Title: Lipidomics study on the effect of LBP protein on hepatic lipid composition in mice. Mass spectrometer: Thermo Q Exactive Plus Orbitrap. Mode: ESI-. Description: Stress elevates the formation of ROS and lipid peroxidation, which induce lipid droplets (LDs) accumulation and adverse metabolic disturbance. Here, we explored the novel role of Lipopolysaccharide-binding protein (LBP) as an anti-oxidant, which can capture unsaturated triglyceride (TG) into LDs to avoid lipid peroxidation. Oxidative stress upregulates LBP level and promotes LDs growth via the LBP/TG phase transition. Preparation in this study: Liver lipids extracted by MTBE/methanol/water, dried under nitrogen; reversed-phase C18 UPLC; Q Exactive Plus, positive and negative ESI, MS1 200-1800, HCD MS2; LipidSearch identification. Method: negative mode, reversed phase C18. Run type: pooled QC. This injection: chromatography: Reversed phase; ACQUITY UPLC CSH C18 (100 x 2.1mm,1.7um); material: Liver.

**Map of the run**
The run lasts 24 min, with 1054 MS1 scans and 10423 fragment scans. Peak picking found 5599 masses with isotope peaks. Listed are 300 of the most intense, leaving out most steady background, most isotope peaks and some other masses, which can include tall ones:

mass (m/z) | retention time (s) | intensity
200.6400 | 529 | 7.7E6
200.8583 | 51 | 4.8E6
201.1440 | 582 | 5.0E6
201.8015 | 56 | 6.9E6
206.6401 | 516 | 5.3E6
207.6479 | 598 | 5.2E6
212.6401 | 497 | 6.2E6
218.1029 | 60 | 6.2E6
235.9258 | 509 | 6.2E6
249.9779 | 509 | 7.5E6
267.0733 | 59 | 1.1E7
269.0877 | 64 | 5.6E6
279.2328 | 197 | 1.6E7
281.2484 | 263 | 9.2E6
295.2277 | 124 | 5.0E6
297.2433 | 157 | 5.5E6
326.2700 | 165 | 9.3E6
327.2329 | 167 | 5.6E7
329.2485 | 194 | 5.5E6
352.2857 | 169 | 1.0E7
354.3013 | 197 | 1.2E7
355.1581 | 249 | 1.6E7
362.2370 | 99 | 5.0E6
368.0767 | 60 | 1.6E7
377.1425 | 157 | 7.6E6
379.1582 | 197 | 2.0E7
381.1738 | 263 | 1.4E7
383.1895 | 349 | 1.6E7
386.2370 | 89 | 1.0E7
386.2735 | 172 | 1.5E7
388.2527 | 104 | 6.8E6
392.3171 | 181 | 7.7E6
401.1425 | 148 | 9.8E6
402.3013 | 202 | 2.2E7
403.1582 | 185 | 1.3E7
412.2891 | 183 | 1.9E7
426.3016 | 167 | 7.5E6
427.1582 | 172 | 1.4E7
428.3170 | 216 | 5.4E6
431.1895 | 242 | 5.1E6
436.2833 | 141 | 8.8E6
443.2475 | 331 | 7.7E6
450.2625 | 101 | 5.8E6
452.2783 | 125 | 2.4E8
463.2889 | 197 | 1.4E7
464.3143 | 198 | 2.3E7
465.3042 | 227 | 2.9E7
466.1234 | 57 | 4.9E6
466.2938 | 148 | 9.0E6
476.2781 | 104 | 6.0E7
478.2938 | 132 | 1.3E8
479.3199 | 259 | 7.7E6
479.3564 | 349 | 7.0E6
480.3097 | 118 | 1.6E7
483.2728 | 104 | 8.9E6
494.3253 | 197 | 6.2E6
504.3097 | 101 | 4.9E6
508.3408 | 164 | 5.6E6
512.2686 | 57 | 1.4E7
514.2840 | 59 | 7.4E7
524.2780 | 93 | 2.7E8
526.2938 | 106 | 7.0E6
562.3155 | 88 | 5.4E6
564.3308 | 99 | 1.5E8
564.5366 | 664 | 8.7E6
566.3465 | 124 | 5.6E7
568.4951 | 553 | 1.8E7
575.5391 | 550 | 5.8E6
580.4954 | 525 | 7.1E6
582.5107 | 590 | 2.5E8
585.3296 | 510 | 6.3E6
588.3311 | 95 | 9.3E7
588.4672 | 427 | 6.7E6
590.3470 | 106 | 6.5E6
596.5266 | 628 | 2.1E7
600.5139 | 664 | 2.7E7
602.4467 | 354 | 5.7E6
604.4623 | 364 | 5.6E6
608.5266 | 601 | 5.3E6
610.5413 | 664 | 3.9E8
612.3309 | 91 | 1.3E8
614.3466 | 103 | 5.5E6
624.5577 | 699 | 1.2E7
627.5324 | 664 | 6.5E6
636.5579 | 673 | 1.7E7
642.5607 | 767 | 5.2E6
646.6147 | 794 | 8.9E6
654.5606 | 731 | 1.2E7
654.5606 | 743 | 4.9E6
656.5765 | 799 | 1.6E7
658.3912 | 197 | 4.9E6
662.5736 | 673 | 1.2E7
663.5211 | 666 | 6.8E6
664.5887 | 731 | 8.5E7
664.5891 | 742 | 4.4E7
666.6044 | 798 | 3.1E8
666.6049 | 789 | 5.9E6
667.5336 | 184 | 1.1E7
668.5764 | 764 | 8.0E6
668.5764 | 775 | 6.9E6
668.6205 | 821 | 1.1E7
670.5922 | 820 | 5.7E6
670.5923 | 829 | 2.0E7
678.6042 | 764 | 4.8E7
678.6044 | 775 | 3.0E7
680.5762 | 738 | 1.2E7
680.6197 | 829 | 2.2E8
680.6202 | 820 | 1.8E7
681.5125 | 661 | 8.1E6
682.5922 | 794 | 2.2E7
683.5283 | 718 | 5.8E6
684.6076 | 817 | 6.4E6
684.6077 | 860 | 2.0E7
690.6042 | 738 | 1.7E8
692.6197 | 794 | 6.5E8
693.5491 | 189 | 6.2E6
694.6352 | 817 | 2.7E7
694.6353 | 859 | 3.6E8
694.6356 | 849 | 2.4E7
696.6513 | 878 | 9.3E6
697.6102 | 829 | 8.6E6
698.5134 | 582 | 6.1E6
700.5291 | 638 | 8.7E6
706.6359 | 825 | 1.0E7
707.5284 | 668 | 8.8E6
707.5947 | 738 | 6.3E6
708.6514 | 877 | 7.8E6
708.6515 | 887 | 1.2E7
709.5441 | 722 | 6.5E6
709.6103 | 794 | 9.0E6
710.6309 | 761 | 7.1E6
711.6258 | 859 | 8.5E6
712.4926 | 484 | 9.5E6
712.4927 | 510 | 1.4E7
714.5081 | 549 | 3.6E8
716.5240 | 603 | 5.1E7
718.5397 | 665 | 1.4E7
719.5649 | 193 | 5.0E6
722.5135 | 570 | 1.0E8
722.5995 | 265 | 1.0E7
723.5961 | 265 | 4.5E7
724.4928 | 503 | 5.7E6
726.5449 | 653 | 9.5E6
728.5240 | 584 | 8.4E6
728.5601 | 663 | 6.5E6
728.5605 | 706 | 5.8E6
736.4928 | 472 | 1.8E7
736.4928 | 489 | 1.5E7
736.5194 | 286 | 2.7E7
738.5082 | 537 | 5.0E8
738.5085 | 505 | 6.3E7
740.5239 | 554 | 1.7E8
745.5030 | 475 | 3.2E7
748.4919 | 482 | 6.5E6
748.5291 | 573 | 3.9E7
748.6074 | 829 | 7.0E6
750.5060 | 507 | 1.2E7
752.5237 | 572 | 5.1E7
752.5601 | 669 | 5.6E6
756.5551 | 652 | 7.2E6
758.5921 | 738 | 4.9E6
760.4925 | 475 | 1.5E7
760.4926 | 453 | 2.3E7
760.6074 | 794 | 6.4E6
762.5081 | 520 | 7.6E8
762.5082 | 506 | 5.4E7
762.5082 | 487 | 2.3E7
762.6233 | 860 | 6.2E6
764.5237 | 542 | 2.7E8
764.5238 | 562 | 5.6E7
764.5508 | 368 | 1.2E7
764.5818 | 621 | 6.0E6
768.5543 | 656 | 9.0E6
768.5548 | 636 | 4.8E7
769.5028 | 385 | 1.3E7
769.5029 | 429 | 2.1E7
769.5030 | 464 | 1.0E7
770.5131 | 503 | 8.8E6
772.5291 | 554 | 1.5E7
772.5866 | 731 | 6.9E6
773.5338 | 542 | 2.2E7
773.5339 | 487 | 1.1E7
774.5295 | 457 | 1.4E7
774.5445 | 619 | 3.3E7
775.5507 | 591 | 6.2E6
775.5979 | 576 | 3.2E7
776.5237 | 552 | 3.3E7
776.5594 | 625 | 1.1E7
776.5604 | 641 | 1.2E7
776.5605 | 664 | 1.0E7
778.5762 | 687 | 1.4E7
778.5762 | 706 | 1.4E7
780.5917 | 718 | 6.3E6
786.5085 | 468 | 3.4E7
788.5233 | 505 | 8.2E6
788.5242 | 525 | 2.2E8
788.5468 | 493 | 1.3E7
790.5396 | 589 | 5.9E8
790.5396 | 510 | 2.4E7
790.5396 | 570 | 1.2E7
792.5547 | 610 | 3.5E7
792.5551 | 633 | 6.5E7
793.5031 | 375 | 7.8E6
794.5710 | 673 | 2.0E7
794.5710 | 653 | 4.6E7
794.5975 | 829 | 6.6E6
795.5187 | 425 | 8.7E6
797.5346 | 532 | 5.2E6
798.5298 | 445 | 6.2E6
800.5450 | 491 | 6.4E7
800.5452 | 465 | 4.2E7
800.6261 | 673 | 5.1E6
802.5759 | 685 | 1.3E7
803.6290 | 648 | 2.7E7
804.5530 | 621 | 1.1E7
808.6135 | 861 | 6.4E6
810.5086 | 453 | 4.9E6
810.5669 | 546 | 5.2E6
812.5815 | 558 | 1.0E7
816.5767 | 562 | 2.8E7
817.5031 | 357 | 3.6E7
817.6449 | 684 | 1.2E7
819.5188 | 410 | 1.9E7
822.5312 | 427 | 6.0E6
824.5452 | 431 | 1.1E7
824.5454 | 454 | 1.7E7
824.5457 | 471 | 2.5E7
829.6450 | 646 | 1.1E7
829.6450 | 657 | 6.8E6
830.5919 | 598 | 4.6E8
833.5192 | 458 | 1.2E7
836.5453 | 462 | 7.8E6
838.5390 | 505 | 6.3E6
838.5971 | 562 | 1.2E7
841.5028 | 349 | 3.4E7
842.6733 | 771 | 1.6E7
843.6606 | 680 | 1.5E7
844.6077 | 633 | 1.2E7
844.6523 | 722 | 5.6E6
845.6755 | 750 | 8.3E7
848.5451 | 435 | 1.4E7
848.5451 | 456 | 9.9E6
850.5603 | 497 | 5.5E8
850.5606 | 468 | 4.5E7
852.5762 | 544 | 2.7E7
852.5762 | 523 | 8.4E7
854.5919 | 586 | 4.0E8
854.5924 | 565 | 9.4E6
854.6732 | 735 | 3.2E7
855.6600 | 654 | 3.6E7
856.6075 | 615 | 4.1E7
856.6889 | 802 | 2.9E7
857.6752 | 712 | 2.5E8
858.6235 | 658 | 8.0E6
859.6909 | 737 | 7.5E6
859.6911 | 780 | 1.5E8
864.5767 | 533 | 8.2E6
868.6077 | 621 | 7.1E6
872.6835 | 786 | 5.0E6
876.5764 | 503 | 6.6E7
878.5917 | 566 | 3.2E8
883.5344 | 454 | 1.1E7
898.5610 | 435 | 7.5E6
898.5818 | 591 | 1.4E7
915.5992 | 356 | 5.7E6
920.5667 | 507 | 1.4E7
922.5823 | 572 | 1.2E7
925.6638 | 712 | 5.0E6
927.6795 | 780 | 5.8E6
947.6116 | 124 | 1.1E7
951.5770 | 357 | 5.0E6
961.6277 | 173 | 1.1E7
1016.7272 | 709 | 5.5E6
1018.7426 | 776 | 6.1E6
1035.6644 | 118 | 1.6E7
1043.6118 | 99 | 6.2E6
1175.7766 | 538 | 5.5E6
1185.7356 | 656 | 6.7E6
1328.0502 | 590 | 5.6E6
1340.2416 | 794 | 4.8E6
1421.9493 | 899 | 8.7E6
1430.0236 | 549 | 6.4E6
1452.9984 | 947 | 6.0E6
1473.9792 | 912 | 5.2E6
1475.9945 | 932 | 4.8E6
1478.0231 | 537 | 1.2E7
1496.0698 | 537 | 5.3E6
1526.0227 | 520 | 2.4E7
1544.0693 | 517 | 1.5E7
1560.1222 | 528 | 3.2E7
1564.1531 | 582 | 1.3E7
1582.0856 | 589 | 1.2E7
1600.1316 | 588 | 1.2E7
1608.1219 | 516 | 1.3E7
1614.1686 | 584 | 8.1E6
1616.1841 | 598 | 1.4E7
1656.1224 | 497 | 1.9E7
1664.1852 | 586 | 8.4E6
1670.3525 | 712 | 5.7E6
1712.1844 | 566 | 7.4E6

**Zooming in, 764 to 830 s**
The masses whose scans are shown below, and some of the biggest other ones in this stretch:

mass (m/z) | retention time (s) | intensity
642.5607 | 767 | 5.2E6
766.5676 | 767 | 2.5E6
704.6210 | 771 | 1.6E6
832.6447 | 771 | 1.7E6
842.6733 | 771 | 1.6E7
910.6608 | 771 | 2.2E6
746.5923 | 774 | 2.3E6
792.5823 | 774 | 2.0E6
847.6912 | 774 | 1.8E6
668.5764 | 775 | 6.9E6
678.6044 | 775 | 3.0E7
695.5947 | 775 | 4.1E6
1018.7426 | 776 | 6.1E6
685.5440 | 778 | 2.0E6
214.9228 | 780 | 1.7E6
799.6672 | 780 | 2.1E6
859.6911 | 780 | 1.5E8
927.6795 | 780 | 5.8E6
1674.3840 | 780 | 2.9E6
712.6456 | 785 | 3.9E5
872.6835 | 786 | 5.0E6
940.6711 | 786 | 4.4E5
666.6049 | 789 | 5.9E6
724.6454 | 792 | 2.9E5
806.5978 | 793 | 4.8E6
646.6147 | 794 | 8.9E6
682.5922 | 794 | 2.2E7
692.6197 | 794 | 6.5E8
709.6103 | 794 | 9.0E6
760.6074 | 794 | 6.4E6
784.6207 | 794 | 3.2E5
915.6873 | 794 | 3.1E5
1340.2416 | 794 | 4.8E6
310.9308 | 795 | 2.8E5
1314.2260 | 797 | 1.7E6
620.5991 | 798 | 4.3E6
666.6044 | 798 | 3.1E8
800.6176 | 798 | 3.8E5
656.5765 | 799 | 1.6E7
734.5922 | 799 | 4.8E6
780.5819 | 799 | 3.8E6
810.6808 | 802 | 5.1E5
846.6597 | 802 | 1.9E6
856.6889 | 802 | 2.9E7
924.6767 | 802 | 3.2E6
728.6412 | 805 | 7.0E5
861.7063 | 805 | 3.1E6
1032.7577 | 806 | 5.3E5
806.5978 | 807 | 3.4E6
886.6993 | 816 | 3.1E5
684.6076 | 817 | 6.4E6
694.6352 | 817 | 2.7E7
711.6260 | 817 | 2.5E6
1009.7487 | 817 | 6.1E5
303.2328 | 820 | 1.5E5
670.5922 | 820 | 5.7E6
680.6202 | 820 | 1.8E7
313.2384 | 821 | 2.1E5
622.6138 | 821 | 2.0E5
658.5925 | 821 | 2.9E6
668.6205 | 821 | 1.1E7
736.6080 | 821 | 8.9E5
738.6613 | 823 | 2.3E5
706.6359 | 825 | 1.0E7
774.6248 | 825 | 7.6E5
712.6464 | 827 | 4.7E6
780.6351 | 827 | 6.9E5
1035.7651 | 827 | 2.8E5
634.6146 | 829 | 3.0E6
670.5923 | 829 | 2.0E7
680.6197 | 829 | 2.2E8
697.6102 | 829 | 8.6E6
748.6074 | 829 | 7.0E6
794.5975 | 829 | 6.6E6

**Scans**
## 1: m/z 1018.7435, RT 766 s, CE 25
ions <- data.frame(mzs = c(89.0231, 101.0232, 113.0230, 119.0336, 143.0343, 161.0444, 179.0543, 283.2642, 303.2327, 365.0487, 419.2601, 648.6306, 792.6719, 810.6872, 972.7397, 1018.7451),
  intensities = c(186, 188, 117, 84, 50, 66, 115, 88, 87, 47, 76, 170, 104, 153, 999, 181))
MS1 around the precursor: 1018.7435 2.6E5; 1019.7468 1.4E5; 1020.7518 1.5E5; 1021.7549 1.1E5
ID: Composition C55H104NO15-; not identified further.

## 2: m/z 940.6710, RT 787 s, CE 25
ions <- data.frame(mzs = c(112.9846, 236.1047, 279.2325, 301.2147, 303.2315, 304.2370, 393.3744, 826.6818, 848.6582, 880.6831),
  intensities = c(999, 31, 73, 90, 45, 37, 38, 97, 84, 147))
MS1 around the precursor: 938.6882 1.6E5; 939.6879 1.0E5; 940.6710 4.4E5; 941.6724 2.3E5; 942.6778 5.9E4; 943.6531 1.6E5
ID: Tentative composition C50H95NNaO13-. This ion alone may not settle the call. Estimated probability 0.74.
Annotated peaks:
- 112.9846: C2H2NaO4-
- 279.2325: C18H31O2-
- 301.2147: C18H30NaO2-
- 848.6582: C48H91NNaO9- loss of C2H4O4

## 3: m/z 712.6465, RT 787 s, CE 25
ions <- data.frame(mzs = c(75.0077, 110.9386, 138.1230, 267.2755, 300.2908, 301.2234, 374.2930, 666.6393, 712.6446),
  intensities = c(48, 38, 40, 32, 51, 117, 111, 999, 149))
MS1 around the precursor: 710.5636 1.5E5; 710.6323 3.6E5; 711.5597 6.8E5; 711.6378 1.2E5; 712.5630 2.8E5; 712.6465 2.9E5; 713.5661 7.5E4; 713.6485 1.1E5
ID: Tentative composition C43H86NO6-. Estimated probability 0.87.
Annotated peaks:
- 75.0077: C2H3O3-
- 300.2908: C18H38NO2-
- 666.6393: C42H84NO4- loss of CH2O2
- 712.6446: C43H86NO6- (precursor)

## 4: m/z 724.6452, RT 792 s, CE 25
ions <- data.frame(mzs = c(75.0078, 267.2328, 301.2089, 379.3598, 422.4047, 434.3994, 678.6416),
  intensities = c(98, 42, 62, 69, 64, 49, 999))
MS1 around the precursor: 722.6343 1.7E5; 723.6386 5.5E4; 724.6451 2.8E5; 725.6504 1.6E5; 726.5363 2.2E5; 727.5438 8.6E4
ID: Formula candidates: C44H86NO6- 0.84. Assuming C44H86NO6-: fragment formulas: 678.6416 C43H84NO4-, 434.3994 C28H52NO2-, 267.2328 C17H31O2-, 75.0078 C2H3O3-.

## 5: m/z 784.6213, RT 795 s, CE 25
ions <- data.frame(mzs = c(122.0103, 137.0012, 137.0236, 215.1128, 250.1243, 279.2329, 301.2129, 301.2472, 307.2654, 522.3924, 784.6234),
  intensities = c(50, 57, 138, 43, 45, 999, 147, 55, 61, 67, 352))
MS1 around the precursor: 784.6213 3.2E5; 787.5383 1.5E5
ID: Likely the lipid PE O-40:2 (C45H88NO7P, [M-H]-). Estimated probability 0.79.
Annotated peaks:
- 137.0012: C3H6O4P-
- 137.0236: C7H5O3-
- 250.1243: C17H16NO-
- 279.2329: C18H31O2-
- 522.3924: C27H57NO6P-
- 784.6234: C45H87NO7P- (precursor)

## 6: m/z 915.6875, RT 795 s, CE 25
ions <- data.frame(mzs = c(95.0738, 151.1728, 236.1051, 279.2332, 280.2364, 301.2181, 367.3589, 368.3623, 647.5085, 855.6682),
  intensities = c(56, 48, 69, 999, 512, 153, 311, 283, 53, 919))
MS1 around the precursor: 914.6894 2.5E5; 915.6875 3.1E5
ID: Composition C51H97NO10P-; not identified further. What was isolated is the M+1 isotope of that ion.

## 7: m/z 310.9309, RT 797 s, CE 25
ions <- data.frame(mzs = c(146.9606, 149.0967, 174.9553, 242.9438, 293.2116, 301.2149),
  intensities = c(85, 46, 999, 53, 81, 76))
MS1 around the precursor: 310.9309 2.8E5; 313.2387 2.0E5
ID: Likely inorganic or metal-containing ion. Estimated probability 0.80.

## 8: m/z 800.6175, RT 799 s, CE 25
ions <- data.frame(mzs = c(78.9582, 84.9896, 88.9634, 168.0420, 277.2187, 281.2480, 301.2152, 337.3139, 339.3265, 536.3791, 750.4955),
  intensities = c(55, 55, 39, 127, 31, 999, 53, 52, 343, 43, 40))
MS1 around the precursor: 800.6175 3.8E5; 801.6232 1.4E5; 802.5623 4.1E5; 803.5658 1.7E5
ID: [M-H]- of PE 18:1_22:0, C45H88NO8P (rule-based lipid annotation).
Annotated peaks:
- 78.9582: O3P-
- 168.0420: C4H11NO4P-
- 281.2480: C18H33O2-
- 339.3265: C22H43O2-

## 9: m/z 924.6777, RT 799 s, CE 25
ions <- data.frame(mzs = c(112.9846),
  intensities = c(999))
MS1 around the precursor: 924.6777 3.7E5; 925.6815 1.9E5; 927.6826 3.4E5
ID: Composition C50H95NNaO12-; not identified further. This ion alone may not settle the call. Estimated probability 0.95.
Annotated peaks:
- 112.9846: C2H2NaO4-

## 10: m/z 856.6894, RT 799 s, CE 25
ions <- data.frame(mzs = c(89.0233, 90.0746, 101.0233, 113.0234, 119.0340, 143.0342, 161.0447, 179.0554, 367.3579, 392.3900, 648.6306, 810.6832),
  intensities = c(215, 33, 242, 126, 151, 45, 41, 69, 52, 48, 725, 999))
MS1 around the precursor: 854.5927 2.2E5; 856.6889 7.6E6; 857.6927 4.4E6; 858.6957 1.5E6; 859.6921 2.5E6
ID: Composition C49H94NO10-; not identified further. Estimated probability 0.99.
Annotated peaks:
- 101.0233: C4H5O3-
- 113.0234: C5H5O3-
- 119.0340: C4H7O4-
- 143.0342: C6H7O4-
- 161.0447: C6H9O5-
- 179.0554: C6H11O6-
- 367.3579: C24H47O2-
- 392.3900: C26H50NO-
- 648.6306: C42H82NO3-
- 810.6832: C48H92NO8- loss of CH2O2

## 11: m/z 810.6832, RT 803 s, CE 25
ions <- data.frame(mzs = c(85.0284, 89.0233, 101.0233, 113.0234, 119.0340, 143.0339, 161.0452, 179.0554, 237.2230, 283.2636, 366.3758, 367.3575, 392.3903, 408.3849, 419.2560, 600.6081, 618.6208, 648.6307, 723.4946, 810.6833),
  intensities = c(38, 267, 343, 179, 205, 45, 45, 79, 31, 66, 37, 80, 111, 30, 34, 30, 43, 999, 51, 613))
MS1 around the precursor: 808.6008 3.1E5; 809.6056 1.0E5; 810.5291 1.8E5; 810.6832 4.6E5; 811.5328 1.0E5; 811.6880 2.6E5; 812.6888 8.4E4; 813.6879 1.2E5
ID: Elutes with scan 10, and the two masses fit one molecule, C48H93NO8, as [M+HCOO]- there and [M-H]- here. [M-H]- of HexCer 42:1;O2, C48H93NO8. Estimated probability 0.94.
Annotated peaks:
- 101.0233: C4H5O3-
- 113.0234: C5H5O3-
- 119.0340: C4H7O4-
- 143.0339: C6H7O4-
- 161.0452: C6H9O5-
- 179.0554: C6H11O6-
- 283.2636: C18H35O2-
- 367.3575: C24H47O2-
- 392.3903: C26H50NO-
- 618.6208: C41H80NO2- loss of C7H12O6
- 648.6307: C42H82NO3- loss of C6H10O5
- 810.6833: C48H92NO8- (precursor)

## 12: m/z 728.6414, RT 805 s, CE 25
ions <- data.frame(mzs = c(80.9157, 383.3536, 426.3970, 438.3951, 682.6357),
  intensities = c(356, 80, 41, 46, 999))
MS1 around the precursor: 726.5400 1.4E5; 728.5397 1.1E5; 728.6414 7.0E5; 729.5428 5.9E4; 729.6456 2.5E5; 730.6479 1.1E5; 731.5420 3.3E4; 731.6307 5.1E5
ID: Composition C43H86NO7-; not identified further. Estimated probability 1.00.
Annotated peaks:
- 383.3536: C24H47O3-
- 438.3951: C27H52NO3-
- 682.6357: C42H84NO5- loss of CH2O2

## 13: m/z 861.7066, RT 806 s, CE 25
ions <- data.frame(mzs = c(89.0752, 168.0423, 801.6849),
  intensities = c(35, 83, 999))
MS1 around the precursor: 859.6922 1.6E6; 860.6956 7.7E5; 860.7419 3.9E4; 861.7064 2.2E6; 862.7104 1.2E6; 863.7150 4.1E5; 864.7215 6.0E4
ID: [M+HCOO]- of SM 42:0;O2, C47H97N2O6P. Estimated probability 1.00.
Annotated peaks:
- 168.0423: C4H11NO4P-
- 801.6849: C46H94N2O6P- loss of C2H4O2

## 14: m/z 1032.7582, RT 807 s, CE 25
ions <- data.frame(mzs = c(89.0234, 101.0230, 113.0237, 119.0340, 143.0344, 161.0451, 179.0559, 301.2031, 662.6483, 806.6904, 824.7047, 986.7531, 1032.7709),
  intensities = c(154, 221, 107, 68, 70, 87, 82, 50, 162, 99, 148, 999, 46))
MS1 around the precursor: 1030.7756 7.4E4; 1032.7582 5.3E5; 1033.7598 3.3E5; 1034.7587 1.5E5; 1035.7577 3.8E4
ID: Composition C56H106NO15-; not identified further. Estimated probability 0.98. Class: Sphingolipids.
Annotated peaks:
- 89.0234: C3H5O3-
- 113.0237: C5H5O3-
- 119.0340: C4H7O4-
- 143.0344: C6H7O4-
- 161.0451: C6H9O5-
- 179.0559: C6H11O6-
- 986.7531: C55H104NO13- loss of CH2O2

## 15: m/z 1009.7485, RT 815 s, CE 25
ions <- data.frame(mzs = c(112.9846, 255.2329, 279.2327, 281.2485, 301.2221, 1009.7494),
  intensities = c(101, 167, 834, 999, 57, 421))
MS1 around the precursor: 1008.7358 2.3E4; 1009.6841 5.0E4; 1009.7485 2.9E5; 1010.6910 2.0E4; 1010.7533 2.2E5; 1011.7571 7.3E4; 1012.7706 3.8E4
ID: Likely formula C58H107O11P ([M-H]-, ion C58H106O11P-). Estimated probability 0.96. Class: Glycerophospholipids.
Annotated peaks:
- 255.2329: C16H31O2-
- 279.2327: C18H31O2-
- 281.2485: C18H33O2-
- 1009.7494: C58H106O11P- (precursor)

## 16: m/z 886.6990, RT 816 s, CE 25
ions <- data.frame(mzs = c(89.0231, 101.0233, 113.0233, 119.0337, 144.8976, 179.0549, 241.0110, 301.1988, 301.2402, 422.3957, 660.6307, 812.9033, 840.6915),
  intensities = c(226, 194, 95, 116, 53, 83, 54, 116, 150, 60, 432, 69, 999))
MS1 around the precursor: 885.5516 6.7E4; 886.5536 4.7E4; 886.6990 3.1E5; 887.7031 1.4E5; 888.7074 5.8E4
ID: Composition C50H96NO11-; not identified further. Estimated probability 0.96.
Annotated peaks:
- 301.2402: C20H31NO-•
- 660.6307: C43H82NO3-
- 840.6915: C49H94NO9- loss of CH2O2

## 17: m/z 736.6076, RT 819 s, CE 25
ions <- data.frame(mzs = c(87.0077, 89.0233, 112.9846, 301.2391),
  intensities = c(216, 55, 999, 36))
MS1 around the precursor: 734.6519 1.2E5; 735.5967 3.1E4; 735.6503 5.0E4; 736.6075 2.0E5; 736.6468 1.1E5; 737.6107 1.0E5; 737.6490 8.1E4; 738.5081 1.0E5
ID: Composition C42H81F3NO5-; not identified further. This ion alone may not settle the call. Estimated probability 0.94.
Annotated peaks:
- 112.9846: C2F3O2-

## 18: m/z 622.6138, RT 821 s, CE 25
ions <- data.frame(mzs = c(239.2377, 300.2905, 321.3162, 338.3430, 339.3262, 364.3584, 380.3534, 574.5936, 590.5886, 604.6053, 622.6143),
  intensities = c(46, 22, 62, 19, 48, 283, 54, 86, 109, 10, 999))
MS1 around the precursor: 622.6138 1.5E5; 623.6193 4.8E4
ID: A weak lead: Cer 40:0;O2, C40H81NO3, [M-H]-. Estimated probability 0.52.
Annotated peaks:
- 239.2377: C16H31O-
- 300.2905: C18H38NO2-
- 321.3162: C22H41O-
- 338.3430: C22H44NO-
- 339.3262: C22H43O2-
- 364.3584: C24H46NO-
- 380.3534: C24H46NO2-
- 574.5936: C39H76NO- loss of CH4O2
- 590.5886: C39H76NO2- loss of CH4O
- 622.6143: C40H80NO3- (precursor)

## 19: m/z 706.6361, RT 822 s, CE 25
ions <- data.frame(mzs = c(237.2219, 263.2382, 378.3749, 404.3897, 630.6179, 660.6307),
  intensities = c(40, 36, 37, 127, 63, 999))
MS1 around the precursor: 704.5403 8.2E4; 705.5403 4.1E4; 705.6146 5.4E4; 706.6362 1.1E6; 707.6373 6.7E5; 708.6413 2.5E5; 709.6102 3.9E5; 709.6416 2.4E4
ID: Composition C44H84NO5-; not identified further. Estimated probability 1.00. Class: Sphingolipids.
Annotated peaks:
- 237.2219: C16H29O-
- 404.3897: C27H50NO-
- 630.6179: C42H80NO2- loss of C2H4O3
- 660.6307: C43H82NO3- loss of CH2O2

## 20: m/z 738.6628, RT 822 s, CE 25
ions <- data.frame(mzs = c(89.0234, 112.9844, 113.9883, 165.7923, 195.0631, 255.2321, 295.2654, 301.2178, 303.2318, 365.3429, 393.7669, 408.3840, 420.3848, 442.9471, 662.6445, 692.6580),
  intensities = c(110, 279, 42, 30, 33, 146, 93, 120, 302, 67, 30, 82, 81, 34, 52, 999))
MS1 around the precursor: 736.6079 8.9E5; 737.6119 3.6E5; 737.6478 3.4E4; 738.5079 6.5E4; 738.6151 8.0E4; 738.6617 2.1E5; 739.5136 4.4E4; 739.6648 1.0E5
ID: Composition C45H88NO6-; not identified further.

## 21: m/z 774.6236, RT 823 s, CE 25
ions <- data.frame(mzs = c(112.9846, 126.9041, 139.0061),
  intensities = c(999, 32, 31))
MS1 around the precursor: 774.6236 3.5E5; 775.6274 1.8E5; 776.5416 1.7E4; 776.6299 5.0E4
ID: Tentative composition C45H85NNaO7-. This ion alone may not settle the call. Estimated probability 0.71.
Annotated peaks:
- 112.9846: C2H2NaO4-

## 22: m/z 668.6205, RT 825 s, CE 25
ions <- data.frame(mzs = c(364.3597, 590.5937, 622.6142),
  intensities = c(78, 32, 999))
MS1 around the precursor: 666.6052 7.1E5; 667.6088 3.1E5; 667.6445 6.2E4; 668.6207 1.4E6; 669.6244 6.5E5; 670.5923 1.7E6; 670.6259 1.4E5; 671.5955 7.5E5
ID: Comes out with scan 18, and the two masses fit one molecule, C40H81NO3, as [M-H]- there and [M+HCOO]- here. The ion is then C41H82NO5-.
Annotated peaks:
- 622.6142: C40H80NO3- loss of CH2O2

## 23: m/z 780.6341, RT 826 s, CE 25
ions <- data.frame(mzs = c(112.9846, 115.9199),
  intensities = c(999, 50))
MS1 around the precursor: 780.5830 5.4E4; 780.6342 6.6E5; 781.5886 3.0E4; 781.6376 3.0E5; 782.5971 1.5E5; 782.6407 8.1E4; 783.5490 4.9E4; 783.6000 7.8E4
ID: Tentative composition C44H87NNaO8-. This ion alone may not settle the call. Estimated probability 0.63.
Annotated peaks:
- 112.9846: C2H2NaO4-

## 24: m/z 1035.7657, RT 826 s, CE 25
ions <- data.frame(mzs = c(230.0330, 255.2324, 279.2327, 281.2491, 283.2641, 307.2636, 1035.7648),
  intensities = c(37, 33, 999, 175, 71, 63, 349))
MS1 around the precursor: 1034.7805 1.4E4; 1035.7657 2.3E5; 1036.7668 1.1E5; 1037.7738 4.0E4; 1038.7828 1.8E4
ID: Likely formula C60H109O11P ([M-H]-, ion C60H108O11P-). Estimated probability 0.78.
Annotated peaks:
- 279.2327: C18H31O2-
- 281.2491: C18H33O2-
- 283.2641: C18H35O2-
- 307.2636: C20H35O2-
- 1035.7648: C60H108O11P- (precursor)

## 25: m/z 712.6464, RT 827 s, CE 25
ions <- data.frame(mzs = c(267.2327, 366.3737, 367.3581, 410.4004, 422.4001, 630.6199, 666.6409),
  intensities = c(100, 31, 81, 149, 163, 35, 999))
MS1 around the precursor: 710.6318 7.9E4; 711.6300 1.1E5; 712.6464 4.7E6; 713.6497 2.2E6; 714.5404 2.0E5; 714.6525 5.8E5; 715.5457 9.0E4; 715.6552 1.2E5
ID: Composition C43H86NO6-; not identified further. Estimated probability 1.00. Class: Sphingolipids.
Annotated peaks:
- 267.2327: C17H31O2-
- 367.3581: C24H47O2-
- 410.4004: C26H52NO2-
- 422.4001: C27H52NO2-
- 666.6409: C42H84NO4- loss of CH2O2

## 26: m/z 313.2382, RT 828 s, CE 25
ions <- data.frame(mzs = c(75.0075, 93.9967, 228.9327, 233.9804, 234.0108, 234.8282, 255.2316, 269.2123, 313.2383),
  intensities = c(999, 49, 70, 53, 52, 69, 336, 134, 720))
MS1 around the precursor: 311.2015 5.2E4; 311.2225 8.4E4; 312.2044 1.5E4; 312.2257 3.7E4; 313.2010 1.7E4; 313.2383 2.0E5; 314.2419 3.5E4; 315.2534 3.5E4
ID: Likely formula C18H34O4 ([M-H]-, ion C18H33O4-).

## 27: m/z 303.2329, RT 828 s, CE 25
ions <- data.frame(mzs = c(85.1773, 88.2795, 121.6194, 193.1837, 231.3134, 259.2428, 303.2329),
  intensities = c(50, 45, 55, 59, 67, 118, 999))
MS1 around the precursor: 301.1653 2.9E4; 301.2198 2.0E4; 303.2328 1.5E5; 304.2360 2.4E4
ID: Tentative composition C20H31O2-. A better scan would help confirm this.

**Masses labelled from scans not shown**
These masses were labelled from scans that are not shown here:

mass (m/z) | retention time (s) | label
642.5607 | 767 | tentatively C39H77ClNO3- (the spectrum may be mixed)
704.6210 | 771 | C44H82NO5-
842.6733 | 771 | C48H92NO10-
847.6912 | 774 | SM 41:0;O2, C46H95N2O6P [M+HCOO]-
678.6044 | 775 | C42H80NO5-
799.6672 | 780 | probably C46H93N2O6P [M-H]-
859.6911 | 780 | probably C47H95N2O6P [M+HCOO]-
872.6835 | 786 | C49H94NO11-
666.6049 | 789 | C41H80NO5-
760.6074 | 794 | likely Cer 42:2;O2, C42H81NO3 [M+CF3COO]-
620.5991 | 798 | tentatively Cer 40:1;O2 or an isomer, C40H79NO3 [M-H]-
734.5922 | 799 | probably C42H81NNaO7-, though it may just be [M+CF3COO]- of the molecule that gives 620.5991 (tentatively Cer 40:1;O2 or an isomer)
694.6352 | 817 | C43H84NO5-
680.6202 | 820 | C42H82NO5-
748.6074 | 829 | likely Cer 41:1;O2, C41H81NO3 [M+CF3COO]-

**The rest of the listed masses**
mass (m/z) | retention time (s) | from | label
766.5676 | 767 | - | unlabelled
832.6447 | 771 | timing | probably [M+Cl]- of the molecule that gives 842.6733 (C47H91NO8)
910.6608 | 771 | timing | probably [M+HCOO+HCOONa]- of the molecule that gives 842.6733 (C47H91NO8)
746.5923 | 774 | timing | probably [M+HCOO+HCOONa]- of the molecule that gives 678.6044 (C41H79NO3)
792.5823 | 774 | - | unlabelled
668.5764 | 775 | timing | probably [M+Cl]- of the molecule that gives 678.6044 (C41H79NO3)
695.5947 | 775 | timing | probably [M+NO3]- of the molecule that gives 678.6044 (C41H79NO3)
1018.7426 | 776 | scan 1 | probably C55H104NO15-
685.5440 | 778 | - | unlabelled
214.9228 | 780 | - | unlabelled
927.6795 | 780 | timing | probably [M+HCOO+HCOONa]- of the molecule that gives 859.6911 (C47H95N2O6P)
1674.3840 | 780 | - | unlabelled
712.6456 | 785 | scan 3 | tentatively C43H86NO6-
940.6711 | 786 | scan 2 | tentatively C50H95NNaO13-
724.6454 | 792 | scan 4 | unlabelled
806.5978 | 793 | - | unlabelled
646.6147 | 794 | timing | probably [M-H]- of the molecule that gives 760.6074 (likely Cer 42:2;O2)
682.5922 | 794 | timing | probably [M+Cl]- of the molecule that gives 760.6074 (likely Cer 42:2;O2)
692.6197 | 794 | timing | probably [M+HCOO]- of the molecule that gives 760.6074 (likely Cer 42:2;O2)
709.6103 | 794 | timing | probably [M+NO3]- of the molecule that gives 760.6074 (likely Cer 42:2;O2)
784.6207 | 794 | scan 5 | likely PE O-40:2, C45H88NO7P [M-H]-
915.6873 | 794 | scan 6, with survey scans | probably an isotope peak of 914.6885
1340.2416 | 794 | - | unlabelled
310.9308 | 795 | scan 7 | probably an inorganic or metal-containing ion
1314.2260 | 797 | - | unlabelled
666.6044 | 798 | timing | probably [M+HCOO]- of the molecule that gives 620.5991 (tentatively Cer 40:1;O2 or an isomer)
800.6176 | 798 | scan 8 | PE 18:1_22:0, C45H88NO8P [M-H]-
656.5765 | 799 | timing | probably [M+Cl]- of the molecule that gives 620.5991 (tentatively Cer 40:1;O2 or an isomer)
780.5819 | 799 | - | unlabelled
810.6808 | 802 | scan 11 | HexCer 42:1;O2, C48H93NO8 [M-H]-
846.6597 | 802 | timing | probably [M+Cl]- of the molecule that gives 810.6808 (HexCer 42:1;O2)
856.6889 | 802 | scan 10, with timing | probably [M+HCOO]- of the molecule that gives 810.6808 (HexCer 42:1;O2)
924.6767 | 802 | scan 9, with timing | probably C50H95NNaO12-, though it may just be [M+CF3COO]- of the molecule that gives 810.6808 (HexCer 42:1;O2)
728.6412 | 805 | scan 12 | C43H86NO7-
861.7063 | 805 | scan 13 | SM 42:0;O2, C47H97N2O6P [M+HCOO]-
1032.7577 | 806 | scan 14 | C56H106NO15-
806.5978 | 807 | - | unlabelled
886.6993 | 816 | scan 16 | C50H96NO11-
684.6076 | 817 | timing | probably [M+Cl]- of the molecule that gives 694.6352 (C42H83NO3)
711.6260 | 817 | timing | probably [M+NO3]- of the molecule that gives 694.6352 (C42H83NO3)
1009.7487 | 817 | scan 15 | probably C58H107O11P [M-H]-
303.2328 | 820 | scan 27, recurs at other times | tentatively C20H31O2- (perhaps background, or a peak's tail)
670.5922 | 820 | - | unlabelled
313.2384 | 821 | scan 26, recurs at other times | probably C18H34O4 [M-H]- (perhaps background, or a peak's tail)
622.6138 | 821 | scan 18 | tentatively Cer 40:0;O2, C40H81NO3 [M-H]-
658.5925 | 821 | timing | probably [M+Cl]- of the molecule that gives 622.6138 (tentatively Cer 40:0;O2)
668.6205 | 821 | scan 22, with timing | probably [M+HCOO]- of the molecule that gives 622.6138 (tentatively Cer 40:0;O2)
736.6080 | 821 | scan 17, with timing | probably [M+CF3COO]- of the molecule that gives 622.6138 (tentatively Cer 40:0;O2)
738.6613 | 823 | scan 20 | probably C45H88NO6-
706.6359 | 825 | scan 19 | C44H84NO5-
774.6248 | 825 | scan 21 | tentatively C45H85NNaO7-
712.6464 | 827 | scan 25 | C43H86NO6-
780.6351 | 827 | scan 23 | tentatively C44H87NNaO8-
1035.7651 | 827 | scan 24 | probably C60H109O11P [M-H]-
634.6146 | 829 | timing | probably [M-H]- of the molecule that gives 748.6074 (likely Cer 41:1;O2)
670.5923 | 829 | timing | probably [M+Cl]- of the molecule that gives 748.6074 (likely Cer 41:1;O2)
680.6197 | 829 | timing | probably [M+HCOO]- of the molecule that gives 748.6074 (likely Cer 41:1;O2)
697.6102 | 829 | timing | probably [M+NO3]- of the molecule that gives 748.6074 (likely Cer 41:1;O2)
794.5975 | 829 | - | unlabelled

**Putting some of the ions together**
- At 771 s, 3 masses probably come from one molecule, C47H91NO8: 842.6733 [M+HCOO]-, 832.6447 [M+Cl]- and 910.6608 [M+HCOO+HCOONa]-.
- At 775 s, 4 masses probably come from one molecule, C41H79NO3: 678.6044 [M+HCOO]-, 668.5764 [M+Cl]-, 695.5947 [M+NO3]- and 746.5923 [M+HCOO+HCOONa]-.
- At 780 s, 2 masses probably come from one molecule, C47H95N2O6P: 859.6911 [M+HCOO]- and 927.6795 [M+HCOO+HCOONa]-.
- At 794 s, 5 masses probably come from one molecule, likely Cer 42:2;O2 (C42H81NO3): 760.6074 [M+CF3COO]-, 646.6147 [M-H]-, 692.6197 [M+HCOO]-, 682.5922 [M+Cl]- and 709.6103 [M+NO3]-.
- At 798 s, 3 masses probably come from one molecule, tentatively Cer 40:1;O2 or an isomer (C40H79NO3): 620.5991 [M-H]-, 666.6044 [M+HCOO]- and 656.5765 [M+Cl]-.
- At 802 s, 3 masses probably come from one molecule, HexCer 42:1;O2 (C48H93NO8): 810.6808 [M-H]-, 856.6889 [M+HCOO]- and 846.6597 [M+Cl]-.
- At 817 s, 3 masses probably come from one molecule, C42H83NO3: 694.6352 [M+HCOO]-, 684.6076 [M+Cl]- and 711.6260 [M+NO3]-.
- At 821 s, 4 masses probably come from one molecule, tentatively Cer 40:0;O2 (C40H81NO3): 622.6138 [M-H]-, 668.6205 [M+HCOO]-, 658.5925 [M+Cl]- and 736.6080 [M+CF3COO]-.
- At 829 s, 5 masses probably come from one molecule, likely Cer 41:1;O2 (C41H81NO3): 748.6074 [M+CF3COO]-, 634.6146 [M-H]-, 680.6197 [M+HCOO]-, 670.5923 [M+Cl]- and 697.6102 [M+NO3]-.